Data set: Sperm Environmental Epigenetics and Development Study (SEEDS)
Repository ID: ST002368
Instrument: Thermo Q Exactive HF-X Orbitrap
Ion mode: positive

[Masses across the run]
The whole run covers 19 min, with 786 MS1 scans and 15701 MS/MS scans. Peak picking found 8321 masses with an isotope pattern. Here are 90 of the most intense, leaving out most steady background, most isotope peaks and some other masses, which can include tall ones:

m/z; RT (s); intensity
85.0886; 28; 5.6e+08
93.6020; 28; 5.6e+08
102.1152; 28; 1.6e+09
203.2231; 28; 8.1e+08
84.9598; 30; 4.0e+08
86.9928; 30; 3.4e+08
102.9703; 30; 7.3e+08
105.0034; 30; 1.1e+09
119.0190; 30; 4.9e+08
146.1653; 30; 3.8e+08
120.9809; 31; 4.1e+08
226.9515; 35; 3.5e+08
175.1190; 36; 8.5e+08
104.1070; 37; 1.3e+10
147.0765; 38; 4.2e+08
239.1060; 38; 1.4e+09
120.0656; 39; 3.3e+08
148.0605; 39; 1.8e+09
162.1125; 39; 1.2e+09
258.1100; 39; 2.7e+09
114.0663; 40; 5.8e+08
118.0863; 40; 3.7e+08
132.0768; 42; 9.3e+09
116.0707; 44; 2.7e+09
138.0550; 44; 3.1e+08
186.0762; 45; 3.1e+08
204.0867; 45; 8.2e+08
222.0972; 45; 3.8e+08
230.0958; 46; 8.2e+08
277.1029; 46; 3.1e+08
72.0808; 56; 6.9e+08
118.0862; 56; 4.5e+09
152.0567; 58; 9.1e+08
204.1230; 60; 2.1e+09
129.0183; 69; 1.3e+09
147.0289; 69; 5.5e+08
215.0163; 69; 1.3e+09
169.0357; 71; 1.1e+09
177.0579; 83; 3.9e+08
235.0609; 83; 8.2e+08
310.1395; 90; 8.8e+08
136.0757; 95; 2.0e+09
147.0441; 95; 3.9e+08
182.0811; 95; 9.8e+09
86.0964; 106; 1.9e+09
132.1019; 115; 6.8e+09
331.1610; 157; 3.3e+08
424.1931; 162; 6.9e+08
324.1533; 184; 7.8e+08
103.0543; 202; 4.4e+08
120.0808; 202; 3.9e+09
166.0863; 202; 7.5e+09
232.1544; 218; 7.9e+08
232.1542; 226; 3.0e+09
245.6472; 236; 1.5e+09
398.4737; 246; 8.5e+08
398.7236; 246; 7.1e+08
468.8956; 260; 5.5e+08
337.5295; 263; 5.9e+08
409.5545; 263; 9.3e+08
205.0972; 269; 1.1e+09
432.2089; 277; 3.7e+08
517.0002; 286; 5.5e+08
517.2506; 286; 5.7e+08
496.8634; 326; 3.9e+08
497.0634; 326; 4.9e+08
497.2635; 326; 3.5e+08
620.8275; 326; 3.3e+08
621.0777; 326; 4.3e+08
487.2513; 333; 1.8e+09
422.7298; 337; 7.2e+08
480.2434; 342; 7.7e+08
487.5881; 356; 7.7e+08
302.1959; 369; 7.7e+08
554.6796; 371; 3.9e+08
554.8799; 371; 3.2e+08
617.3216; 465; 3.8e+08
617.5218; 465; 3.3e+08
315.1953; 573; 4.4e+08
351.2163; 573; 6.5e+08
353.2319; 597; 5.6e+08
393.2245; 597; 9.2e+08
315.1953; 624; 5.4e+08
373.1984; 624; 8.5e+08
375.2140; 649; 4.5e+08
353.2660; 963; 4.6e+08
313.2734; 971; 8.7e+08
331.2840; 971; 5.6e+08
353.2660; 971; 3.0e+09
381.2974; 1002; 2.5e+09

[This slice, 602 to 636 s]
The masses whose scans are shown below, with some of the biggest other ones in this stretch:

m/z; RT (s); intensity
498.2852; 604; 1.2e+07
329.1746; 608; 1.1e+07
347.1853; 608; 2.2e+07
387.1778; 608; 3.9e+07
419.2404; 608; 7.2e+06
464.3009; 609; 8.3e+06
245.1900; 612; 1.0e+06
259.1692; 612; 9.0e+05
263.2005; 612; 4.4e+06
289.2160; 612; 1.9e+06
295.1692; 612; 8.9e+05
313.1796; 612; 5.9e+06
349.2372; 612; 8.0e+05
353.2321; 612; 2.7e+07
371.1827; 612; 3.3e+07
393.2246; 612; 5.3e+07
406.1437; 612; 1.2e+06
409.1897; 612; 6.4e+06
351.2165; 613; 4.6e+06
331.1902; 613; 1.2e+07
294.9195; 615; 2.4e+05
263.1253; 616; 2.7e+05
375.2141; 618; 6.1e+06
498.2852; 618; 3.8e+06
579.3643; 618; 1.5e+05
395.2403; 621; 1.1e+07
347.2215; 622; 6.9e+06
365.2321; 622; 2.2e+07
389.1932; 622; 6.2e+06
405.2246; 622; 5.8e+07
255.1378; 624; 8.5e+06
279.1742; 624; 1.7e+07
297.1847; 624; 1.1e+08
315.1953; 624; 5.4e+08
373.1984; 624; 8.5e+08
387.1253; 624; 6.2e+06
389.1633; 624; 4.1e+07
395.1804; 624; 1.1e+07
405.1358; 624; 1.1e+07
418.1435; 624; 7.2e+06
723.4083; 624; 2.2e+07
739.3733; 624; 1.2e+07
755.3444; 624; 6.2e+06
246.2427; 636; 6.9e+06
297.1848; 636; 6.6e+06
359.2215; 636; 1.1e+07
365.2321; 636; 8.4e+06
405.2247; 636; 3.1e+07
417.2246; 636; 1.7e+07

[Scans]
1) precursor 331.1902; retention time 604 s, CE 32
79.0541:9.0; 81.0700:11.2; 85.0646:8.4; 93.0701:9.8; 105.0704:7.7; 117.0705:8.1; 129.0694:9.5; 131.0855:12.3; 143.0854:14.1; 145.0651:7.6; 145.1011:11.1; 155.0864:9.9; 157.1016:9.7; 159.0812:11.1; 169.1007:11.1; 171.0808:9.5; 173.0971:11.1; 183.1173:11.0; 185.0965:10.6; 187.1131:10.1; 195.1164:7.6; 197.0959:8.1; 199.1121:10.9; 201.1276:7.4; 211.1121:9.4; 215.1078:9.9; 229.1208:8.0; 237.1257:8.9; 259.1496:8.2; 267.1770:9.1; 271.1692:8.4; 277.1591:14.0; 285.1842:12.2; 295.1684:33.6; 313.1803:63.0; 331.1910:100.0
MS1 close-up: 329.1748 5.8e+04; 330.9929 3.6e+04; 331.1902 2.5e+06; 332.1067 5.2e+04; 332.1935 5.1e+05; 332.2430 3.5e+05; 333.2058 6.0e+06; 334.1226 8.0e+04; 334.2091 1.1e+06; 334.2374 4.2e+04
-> Level 3: related to the [M+H-2H2O]+ ion of Prostaglandin E2, CCCCCC(O)C=CC1C(O)CC(=O)C1CC=CCCCC(=O)O, with +O -H2 (+13.9793 Da). 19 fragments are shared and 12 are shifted. That gives C20H27O4+. The link is tentative.
Annotated peaks:
331.1910 precursor
313.1803 C20H25O3+ loss of H2O
295.1684 C20H23O2+ loss of 2 H2O
285.1842 C19H25O2+ loss of CH2O2
271.1692 C18H23O2+ loss of C2H4O2
215.1078 C14H15O2+ loss of C6H12O2
211.1121 C15H15O+ loss of C5H12O3
201.1276 C14H17O+ loss of C6H10O3
197.0959 C14H13O+ loss of C6H14O3
185.0965 C13H13O+ loss of C7H14O3
183.1173 C14H15+ loss of C6H12O4
173.0971 C12H13O+ loss of C8H14O3
171.0808 C12H11O+ loss of C8H16O3
169.1007 C13H13+ loss of C7H14O4
159.0812 C11H11O+ loss of C9H16O3
157.1016 C12H13+ loss of C8H14O4
155.0864 C12H11+ loss of C8H16O4
145.1011 C11H13+ loss of C9H14O4
145.0651 C10H9O+ loss of C10H18O3
143.0854 C11H11+ loss of C9H16O4
131.0855 C10H11+
129.0694 C10H9+
117.0705 C9H9+
105.0704 C8H9+
93.0701 C7H9+
85.0646 C5H9O+
81.0700 C6H9+
79.0541 C6H7+

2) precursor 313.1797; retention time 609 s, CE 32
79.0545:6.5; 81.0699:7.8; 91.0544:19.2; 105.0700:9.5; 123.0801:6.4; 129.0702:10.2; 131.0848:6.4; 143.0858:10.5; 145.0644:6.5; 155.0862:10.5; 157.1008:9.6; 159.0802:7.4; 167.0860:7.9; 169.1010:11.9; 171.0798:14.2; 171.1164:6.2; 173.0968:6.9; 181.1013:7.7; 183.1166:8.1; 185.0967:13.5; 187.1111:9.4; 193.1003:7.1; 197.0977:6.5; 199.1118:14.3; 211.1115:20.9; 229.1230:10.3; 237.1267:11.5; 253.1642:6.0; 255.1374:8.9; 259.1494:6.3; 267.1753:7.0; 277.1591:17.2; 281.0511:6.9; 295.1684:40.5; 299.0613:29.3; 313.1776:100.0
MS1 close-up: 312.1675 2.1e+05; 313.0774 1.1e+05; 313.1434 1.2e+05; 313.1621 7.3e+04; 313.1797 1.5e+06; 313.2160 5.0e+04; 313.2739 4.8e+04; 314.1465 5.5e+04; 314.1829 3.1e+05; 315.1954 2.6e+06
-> Elutes with scan 1, and the two masses fit one molecule, C20H26O4, as [M+H]+ there and [M+H-H2O]+ here. Without that clue: Precursor loses H2O to 295.1684, 2 H2O to 277.1591, CH2O2 to 267.1753. Small ions: 171.1164 C13H15+, 169.1010 C13H13+, 157.1008 C12H13+, 155.0862 C12H11+, 143.0858 C11H11+, 129.0702 C10H9+, 105.0700 C8H9+, 91.0544 C7H7+, 81.0699 C6H9+, 79.0545 C6H7+. Possible markers: 91.0544 (benzyl or tropylium).

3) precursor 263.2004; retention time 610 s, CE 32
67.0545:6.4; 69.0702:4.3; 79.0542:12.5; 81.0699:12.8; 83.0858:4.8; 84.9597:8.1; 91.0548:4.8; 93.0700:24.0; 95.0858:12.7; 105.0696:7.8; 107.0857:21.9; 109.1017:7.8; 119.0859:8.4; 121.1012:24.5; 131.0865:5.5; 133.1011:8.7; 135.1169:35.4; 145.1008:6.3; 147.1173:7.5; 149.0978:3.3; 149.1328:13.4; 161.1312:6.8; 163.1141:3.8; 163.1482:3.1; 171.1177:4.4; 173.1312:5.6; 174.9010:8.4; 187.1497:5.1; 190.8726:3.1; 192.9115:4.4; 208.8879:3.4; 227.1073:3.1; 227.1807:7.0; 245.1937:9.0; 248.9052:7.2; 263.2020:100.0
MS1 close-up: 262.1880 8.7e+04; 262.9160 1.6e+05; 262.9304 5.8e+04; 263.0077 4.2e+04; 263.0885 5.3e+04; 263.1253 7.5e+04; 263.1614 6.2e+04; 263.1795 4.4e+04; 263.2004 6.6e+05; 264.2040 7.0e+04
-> Tentatively the lipid FA 17:3;O (C17H28O3, [M+H-H2O]+). Estimated probability 0.55.
Annotated peaks:
263.2020 precursor
163.1482 C12H19+ loss of C5H8O2
149.1328 C11H17+ loss of C6H10O2
147.1173 C11H15+ loss of C6H12O2
145.1008 C11H13+ loss of C6H14O2
135.1169 C10H15+ loss of C7H12O2
133.1011 C10H13+ loss of C7H14O2
131.0865 C10H11+ loss of C7H16O2
121.1012 C9H13+ loss of C8H14O2
119.0859 C9H11+ loss of C8H16O2
109.1017 C8H13+ loss of C9H14O2
107.0857 C8H11+ loss of C9H16O2
105.0696 C8H9+ loss of C9H18O2
95.0858 C7H11+ loss of C10H16O2
93.0700 C7H9+ loss of C10H18O2
91.0548 C7H7+ loss of C10H20O2
83.0858 C6H11+ loss of C11H16O2
81.0699 C6H9+ loss of C11H18O2
79.0542 C6H7+ loss of C11H20O2
69.0702 C5H9+ loss of C12H18O2
67.0545 C5H7+ loss of C12H20O2

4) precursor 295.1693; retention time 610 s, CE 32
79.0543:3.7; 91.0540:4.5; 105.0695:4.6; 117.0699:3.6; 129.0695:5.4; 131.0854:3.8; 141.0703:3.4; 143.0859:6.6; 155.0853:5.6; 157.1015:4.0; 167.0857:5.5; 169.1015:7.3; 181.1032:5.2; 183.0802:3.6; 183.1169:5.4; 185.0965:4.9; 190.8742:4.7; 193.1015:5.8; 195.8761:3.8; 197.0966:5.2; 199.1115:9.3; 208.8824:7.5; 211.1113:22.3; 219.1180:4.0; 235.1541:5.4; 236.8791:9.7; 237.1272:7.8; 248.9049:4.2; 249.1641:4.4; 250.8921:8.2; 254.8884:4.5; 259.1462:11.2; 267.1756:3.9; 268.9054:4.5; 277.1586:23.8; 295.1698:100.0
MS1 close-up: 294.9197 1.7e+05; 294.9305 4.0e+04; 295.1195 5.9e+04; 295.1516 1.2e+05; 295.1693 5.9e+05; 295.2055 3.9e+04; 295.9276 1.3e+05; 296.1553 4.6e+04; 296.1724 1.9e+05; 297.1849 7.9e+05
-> Elutes with scan 1, and the two masses fit one molecule, C20H26O4, as [M+H]+ there and [M+H-2H2O]+ here. That would make the ion C20H23O2+.
Annotated peaks:
295.1698 precursor
277.1586 C20H21O+ loss of H2O
267.1756 C19H23O+ loss of CO
249.1641 C19H21+ loss of CH2O2
237.1272 C17H17O+ loss of C3H6O
219.1180 C17H15+ loss of C3H8O2
211.1113 C15H15O+ loss of C5H8O
199.1115 C14H15O+ loss of C6H8O
197.0966 C14H13O+ loss of C6H10O
193.1015 C15H13+ loss of C5H10O2
185.0965 C13H13O+ loss of C7H10O
183.1169 C14H15+ loss of C6H8O2
183.0802 C13H11O+ loss of C7H12O
169.1015 C13H13+ loss of C7H10O2
167.0857 C13H11+ loss of C7H12O2
157.1015 C12H13+ loss of C8H10O2
155.0853 C12H11+ loss of C8H12O2
143.0859 C11H11+ loss of C9H12O2
141.0703 C11H9+ loss of C9H14O2
131.0854 C10H11+ loss of C10H12O2
129.0695 C10H9+ loss of C10H14O2
117.0699 C9H9+ loss of C11H14O2
105.0695 C8H9+ loss of C12H14O2
91.0540 C7H7+
79.0543 C6H7+

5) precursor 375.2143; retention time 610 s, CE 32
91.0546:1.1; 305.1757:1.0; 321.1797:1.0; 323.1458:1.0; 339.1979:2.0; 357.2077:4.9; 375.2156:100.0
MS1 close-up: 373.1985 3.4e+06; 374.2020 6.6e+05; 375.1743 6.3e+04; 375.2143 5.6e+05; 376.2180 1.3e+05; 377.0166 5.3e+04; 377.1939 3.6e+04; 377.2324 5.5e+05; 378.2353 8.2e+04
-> Composition C20H32NaO5+; not identified further. A better scan would help confirm this.

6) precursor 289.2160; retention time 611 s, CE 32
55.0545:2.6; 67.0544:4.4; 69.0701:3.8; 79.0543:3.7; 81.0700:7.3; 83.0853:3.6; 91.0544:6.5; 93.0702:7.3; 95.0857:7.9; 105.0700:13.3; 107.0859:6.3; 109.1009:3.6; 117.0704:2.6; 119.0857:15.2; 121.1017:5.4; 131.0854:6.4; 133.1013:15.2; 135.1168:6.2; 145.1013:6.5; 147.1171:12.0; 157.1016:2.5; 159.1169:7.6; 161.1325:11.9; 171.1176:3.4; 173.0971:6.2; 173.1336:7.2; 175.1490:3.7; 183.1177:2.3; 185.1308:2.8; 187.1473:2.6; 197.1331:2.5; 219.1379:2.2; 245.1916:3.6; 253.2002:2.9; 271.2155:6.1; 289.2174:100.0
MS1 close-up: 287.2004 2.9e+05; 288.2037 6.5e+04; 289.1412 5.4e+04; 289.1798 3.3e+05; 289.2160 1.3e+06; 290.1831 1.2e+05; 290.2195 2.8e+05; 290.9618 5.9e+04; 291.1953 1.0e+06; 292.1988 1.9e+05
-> Composition C19H29O2+; not identified further. Estimated probability 1.00.
Annotated peaks:
289.2174 precursor
219.1379 C14H19O2+ loss of C5H10
187.1473 C14H19+ loss of C5H10O2
175.1490 C13H19+ loss of C6H10O2
173.1336 C13H17+ loss of C6H12O2
173.0971 C12H13O+ loss of C7H16O
171.1176 C13H15+ loss of C6H14O2
161.1325 C12H17+ loss of C7H12O2
159.1169 C12H15+ loss of C7H14O2
157.1016 C12H13+ loss of C7H16O2
147.1171 C11H15+ loss of C8H14O2
145.1013 C11H13+ loss of C8H16O2
135.1168 C10H15+ loss of C9H14O2
133.1013 C10H13+ loss of C9H16O2
131.0854 C10H11+ loss of C9H18O2
121.1017 C9H13+ loss of C10H16O2
119.0857 C9H11+ loss of C10H18O2
117.0704 C9H9+ loss of C10H20O2
109.1009 C8H13+ loss of C11H16O2
107.0859 C8H11+ loss of C11H18O2
105.0700 C8H9+ loss of C11H20O2
95.0857 C7H11+ loss of C12H18O2
93.0702 C7H9+ loss of C12H20O2
91.0544 C7H7+ loss of C12H22O2
83.0853 C6H11+
81.0700 C6H9+
79.0543 C6H7+
69.0701 C5H9+
67.0544 C5H7+
55.0545 C4H7+

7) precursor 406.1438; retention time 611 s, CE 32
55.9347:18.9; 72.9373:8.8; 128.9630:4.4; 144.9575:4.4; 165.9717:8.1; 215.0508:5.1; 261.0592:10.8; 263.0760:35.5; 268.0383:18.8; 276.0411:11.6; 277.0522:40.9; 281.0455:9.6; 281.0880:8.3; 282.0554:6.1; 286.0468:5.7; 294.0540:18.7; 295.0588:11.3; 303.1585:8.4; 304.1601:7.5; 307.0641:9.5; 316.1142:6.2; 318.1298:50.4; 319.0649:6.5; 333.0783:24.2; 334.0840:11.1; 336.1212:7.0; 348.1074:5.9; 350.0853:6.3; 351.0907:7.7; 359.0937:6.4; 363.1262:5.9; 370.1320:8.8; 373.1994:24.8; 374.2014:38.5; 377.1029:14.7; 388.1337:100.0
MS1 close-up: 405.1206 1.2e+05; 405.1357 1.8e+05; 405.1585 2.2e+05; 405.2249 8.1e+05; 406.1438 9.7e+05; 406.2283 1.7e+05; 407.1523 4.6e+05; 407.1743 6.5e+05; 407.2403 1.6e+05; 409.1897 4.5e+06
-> Likely metal adduct ion. Estimated probability 0.51.

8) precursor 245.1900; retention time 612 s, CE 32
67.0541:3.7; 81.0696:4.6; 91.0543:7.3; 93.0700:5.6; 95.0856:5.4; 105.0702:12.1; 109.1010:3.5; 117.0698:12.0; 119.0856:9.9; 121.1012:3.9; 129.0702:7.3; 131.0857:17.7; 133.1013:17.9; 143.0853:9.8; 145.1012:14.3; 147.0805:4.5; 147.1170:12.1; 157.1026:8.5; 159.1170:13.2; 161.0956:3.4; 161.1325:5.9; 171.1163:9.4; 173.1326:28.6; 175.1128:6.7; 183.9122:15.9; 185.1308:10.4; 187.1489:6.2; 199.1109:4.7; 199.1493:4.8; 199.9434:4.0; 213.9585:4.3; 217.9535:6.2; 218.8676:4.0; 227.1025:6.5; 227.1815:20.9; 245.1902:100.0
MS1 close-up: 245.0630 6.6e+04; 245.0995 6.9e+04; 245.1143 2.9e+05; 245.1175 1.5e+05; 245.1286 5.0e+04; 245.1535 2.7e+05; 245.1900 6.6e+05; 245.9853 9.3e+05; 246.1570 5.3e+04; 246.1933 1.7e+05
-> Comes out with scan 3, and together they fit one molecule, C17H28O3, as [M+H-H2O]+ there and [M+H-2H2O]+ here. Going by this scan only: Small ions: 173.1326 C13H17+, 161.1325 C12H17+, 159.1170 C12H15+, 147.1170 C11H15+, 145.1012 C11H13+, 143.0853 C11H11+, 133.1013 C10H13+, 131.0857 C10H11+, 129.0702 C10H9+, 121.1012 C9H13+, 119.0856 C9H11+, 117.0698 C9H9+, 109.1010 C8H13+, 105.0702 C8H9+, 95.0856 C7H11+, 93.0700 C7H9+, 91.0543 C7H7+, 81.0696 C6H9+, 67.0541 C5H7+. Possible markers: 91.0543 (benzyl or tropylium). The spectrum may be mixed.

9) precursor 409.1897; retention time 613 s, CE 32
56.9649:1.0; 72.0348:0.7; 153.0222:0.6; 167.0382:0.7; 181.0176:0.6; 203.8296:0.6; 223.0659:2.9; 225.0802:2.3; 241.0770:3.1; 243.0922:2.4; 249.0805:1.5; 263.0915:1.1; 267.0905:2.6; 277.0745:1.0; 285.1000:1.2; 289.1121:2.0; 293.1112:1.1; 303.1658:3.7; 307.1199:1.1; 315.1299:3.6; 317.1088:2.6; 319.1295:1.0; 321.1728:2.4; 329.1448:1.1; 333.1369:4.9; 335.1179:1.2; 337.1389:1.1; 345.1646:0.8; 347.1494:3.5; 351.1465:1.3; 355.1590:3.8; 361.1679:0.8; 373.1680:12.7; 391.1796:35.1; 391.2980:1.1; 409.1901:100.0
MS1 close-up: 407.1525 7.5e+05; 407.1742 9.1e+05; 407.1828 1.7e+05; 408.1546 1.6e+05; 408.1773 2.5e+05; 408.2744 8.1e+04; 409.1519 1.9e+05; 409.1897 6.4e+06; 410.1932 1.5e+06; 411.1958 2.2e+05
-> Likely metal adduct ion. Estimated probability 0.54.

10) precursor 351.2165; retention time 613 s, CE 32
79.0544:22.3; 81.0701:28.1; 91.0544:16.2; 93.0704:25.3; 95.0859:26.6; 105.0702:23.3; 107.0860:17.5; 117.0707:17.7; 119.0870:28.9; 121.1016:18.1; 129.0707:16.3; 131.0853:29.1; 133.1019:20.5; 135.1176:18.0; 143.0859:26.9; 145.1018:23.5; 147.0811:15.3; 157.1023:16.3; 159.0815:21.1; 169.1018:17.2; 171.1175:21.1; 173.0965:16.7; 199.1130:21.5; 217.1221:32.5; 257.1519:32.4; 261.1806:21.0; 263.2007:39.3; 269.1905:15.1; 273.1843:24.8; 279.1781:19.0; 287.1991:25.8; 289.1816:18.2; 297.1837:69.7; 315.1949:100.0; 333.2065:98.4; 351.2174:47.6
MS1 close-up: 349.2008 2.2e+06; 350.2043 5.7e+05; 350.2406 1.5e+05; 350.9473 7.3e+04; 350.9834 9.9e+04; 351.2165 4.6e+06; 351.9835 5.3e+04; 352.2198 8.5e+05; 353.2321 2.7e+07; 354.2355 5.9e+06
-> C20H31O5+; most likely C20H30O5 as [M+H]+. No structure assigned. Estimated probability 0.73.
Annotated peaks:
351.2174 precursor
333.2065 C20H29O4+ loss of H2O
315.1949 C20H27O3+ loss of 2 H2O
273.1843 C18H25O2+ loss of C2H6O3
269.1905 C19H25O+
263.2007 C17H27O2+ loss of C3H4O3
217.1221 C14H17O2+ loss of C6H14O3
173.0965 C12H13O+ loss of C8H18O4
171.1175 C13H15+ loss of C7H16O5
169.1018 C13H13+
159.0815 C11H11O+ loss of C9H20O4
157.1023 C12H13+ loss of C8H18O5
147.0811 C10H11O+
145.1018 C11H13+
143.0859 C11H11+
135.1176 C10H15+
133.1019 C10H13+
131.0853 C10H11+
129.0707 C10H9+
121.1016 C9H13+
117.0707 C9H9+
107.0860 C8H11+
105.0702 C8H9+
95.0859 C7H11+
93.0704 C7H9+
91.0544 C7H7+
81.0701 C6H9+
79.0544 C6H7+

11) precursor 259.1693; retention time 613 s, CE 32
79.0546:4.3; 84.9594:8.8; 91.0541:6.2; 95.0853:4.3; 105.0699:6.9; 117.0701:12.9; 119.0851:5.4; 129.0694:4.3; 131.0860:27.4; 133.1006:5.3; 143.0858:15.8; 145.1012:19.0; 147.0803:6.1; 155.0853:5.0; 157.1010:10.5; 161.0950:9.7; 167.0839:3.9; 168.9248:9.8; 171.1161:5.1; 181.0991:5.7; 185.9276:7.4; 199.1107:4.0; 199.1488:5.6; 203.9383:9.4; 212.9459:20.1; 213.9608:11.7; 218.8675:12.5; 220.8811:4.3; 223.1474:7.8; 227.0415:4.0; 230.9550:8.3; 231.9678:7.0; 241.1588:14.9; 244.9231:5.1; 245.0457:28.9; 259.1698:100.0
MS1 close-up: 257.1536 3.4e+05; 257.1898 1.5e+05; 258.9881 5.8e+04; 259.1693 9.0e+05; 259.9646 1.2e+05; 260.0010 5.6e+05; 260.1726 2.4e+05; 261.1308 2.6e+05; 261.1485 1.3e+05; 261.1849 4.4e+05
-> Ion formula probably C17H23O2+. Estimated probability 0.81.
Annotated peaks:
259.1698 precursor
241.1588 C17H21O+ loss of H2O
223.1474 C17H19+ loss of 2 H2O
199.1488 C15H19+ loss of C2H4O2
171.1161 C13H15+ loss of C4H8O2
157.1010 C12H13+ loss of C5H10O2
155.0853 C12H11+ loss of C5H12O2
147.0803 C10H11O+ loss of C7H12O
145.1012 C11H13+ loss of C6H10O2
143.0858 C11H11+ loss of C6H12O2
133.1006 C10H13+ loss of C7H10O2
131.0860 C10H11+ loss of C7H12O2
129.0694 C10H9+ loss of C7H14O2
119.0851 C9H11+ loss of C8H12O2
117.0701 C9H9+ loss of C8H14O2
105.0699 C8H9+ loss of C9H14O2
95.0853 C7H11+ loss of C10H12O2
91.0541 C7H7+ loss of C10H16O2
79.0546 C6H7+ loss of C11H16O2

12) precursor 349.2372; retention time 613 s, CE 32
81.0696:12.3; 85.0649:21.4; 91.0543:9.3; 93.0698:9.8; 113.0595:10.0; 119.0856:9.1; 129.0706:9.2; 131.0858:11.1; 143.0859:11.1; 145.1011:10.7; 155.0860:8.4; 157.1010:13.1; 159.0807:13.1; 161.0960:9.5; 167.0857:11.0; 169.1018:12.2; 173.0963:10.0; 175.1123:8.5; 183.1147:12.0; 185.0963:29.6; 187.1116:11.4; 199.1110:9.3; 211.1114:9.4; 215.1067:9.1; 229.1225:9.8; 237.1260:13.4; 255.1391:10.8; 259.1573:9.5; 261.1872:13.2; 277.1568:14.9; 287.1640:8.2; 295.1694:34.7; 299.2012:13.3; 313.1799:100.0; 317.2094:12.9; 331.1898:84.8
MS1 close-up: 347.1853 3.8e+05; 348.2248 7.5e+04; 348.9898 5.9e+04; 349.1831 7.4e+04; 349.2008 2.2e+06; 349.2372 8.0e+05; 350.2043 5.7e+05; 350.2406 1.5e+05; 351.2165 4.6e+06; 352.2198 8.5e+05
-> Ion formula probably C21H33O4+. The spectrum may be mixed.

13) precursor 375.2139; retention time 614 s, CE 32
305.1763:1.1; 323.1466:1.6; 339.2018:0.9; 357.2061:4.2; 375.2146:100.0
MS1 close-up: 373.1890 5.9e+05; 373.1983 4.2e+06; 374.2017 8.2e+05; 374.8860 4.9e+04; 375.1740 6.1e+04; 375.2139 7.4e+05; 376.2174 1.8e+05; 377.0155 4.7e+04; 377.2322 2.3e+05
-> Composition C20H32NaO5+; not identified further. A better scan would help confirm this.

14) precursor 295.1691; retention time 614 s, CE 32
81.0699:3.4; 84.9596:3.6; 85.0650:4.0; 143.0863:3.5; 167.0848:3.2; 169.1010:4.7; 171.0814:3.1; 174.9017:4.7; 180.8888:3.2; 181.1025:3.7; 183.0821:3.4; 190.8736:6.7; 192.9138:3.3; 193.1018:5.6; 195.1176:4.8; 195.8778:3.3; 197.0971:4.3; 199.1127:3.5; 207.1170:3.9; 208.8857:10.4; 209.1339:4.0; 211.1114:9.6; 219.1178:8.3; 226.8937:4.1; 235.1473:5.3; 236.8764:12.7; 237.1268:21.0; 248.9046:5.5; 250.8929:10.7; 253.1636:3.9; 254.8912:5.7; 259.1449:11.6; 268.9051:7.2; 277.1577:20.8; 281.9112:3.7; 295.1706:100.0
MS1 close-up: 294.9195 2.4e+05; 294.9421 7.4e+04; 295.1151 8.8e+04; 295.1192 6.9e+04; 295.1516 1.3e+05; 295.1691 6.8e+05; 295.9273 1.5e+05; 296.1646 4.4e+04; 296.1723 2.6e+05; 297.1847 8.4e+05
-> Elutes with scan 1, and the two masses fit one molecule, C20H26O4, as [M+H]+ there and [M+H-2H2O]+ here. That would make the ion C20H23O2+.

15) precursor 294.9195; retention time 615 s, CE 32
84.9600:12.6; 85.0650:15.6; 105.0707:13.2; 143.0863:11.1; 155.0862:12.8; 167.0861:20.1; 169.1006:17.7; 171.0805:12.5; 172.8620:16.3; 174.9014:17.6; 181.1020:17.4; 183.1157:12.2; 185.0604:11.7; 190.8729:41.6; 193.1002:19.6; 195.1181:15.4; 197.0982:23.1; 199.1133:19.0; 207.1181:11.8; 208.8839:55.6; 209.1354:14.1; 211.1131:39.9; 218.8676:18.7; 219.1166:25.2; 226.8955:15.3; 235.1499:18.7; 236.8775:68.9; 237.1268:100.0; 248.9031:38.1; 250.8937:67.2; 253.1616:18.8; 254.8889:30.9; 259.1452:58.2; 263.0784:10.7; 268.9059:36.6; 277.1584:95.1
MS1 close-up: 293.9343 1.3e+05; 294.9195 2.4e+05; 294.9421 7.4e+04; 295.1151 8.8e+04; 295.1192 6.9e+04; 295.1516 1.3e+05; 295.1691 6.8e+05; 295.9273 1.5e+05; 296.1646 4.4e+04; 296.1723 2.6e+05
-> Likely inorganic or metal-containing ion. A better scan would help confirm this. Estimated probability 0.78. The spectrum may be mixed.

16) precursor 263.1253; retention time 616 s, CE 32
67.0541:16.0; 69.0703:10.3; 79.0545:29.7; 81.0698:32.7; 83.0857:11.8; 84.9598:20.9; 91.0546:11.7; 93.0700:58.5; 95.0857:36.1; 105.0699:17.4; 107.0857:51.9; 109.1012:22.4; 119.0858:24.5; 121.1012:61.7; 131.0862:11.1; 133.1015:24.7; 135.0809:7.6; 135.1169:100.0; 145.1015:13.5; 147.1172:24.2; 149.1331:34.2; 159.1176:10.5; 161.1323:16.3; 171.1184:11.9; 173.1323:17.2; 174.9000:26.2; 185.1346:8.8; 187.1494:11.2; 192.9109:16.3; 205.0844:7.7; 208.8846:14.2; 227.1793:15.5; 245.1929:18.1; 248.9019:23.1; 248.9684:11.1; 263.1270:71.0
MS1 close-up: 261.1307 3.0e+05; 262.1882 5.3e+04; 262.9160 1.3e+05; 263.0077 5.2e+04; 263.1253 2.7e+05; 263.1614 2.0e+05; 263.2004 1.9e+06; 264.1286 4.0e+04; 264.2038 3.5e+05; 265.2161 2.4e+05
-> Likely inorganic or metal-containing ion. A better scan would help confirm this. Estimated probability 0.78. The spectrum may be mixed.

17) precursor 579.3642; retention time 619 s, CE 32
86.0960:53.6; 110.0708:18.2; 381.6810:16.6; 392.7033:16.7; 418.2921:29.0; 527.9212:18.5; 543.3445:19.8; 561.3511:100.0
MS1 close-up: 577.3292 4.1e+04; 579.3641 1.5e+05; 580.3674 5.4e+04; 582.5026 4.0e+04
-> Precursor loses 2 H2O to 543.3445. Small ions: 110.0708 C5H8N3+, 86.0960 C5H12N+. Possible markers: 110.0708 (histidine immonium), 86.0960 (leucine or isoleucine immonium).

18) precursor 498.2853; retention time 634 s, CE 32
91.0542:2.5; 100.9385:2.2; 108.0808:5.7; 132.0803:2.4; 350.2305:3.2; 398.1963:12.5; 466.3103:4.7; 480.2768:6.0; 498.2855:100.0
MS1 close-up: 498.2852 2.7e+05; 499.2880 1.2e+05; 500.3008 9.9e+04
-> Ion formula probably C29H40NO6+. Estimated probability 0.78.
Annotated peaks:
498.2855 precursor
398.1963 C23H28NO5+ loss of C6H12O
132.0803 C9H10N+
108.0808 C7H10N+
91.0542 C7H7+
Possible structures for C29H39NO6 [M+H]+ (probability):
CC1=CC(=O)C2CC(=O)C3C(C)(CC45OC(=O)CC3(C)C4(C)CCC34CC(O)C(C)C(CN35)O4)C2C1 0.27
30-hydroxynorzoanthamine, CC1=CC(=O)C2CC(=O)C3C(C)(CC45OC(=O)CC3(C)C4(C)CCC34CC(CO)CC(CN35)O4)C2C1 0.09
something else 0.64

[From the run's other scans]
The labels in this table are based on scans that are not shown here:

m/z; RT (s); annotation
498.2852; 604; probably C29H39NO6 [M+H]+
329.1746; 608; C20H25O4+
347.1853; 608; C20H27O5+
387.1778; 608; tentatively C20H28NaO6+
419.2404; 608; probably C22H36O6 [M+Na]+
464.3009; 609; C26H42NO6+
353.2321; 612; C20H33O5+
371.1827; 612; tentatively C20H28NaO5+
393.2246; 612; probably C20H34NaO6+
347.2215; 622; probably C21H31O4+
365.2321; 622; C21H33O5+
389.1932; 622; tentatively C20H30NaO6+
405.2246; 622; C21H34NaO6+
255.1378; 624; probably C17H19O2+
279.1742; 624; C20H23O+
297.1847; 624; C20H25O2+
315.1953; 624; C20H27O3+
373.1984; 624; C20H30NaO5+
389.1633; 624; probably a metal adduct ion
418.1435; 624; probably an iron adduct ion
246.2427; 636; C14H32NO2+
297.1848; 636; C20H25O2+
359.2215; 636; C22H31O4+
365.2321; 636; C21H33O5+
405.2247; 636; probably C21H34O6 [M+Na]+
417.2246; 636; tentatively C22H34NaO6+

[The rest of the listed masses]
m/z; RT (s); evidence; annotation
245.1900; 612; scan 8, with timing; probably [M+H-2H2O]+ of the molecule that gives 263.2005 (tentatively FA 17:3;O)
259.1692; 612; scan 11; tentatively C17H23O2+
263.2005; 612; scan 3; tentatively FA 17:3;O, C17H28O3 [M+H-H2O]+
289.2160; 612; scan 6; C19H29O2+
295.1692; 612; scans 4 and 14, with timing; probably [M+H-2H2O]+ of the molecule that gives 331.1902 (C20H26O4)
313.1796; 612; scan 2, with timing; probably [M+H-H2O]+ of the molecule that gives 331.1902 (C20H26O4)
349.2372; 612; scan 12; tentatively C21H33O4+ (the spectrum may be mixed)
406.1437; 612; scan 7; probably a metal adduct ion
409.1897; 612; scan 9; probably a metal adduct ion
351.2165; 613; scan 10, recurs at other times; probably C20H30O5 [M+H]+ (perhaps background, or a peak's tail)
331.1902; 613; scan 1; C20H27O4+, which with 313.1796 and 295.1692 fits [M+H]+ of C20H26O4
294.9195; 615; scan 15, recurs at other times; probably an inorganic or metal-containing ion (perhaps background, or a peak's tail)
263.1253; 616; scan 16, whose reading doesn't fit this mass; unassigned
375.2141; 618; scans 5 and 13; probably C20H32NaO5+
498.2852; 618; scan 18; tentatively C29H40NO6+
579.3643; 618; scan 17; unassigned
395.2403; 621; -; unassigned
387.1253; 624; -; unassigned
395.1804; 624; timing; probably [M+2Na-H]+ of the molecule that gives 373.1984 (C20H30O5)
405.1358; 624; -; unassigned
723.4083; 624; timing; probably [2M+Na]+ of the molecule that gives 373.1984 (C20H30O5)
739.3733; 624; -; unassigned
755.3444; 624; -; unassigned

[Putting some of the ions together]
- At 612 s, 2 masses probably come from one molecule, tentatively FA 17:3;O (C17H28O3): 263.2005 [M+H-H2O]+ and 245.1900 [M+H-2H2O]+.
- At 613 s, 3 masses probably come from one molecule, C20H26O4: 331.1902 [M+H]+, 313.1796 [M+H-H2O]+ and 295.1692 [M+H-2H2O]+.
- At 624 s, 3 masses probably come from one molecule, C20H30O5: 373.1984 [M+Na]+, 395.1804 [M+2Na-H]+ and 723.4083 [2M+Na]+.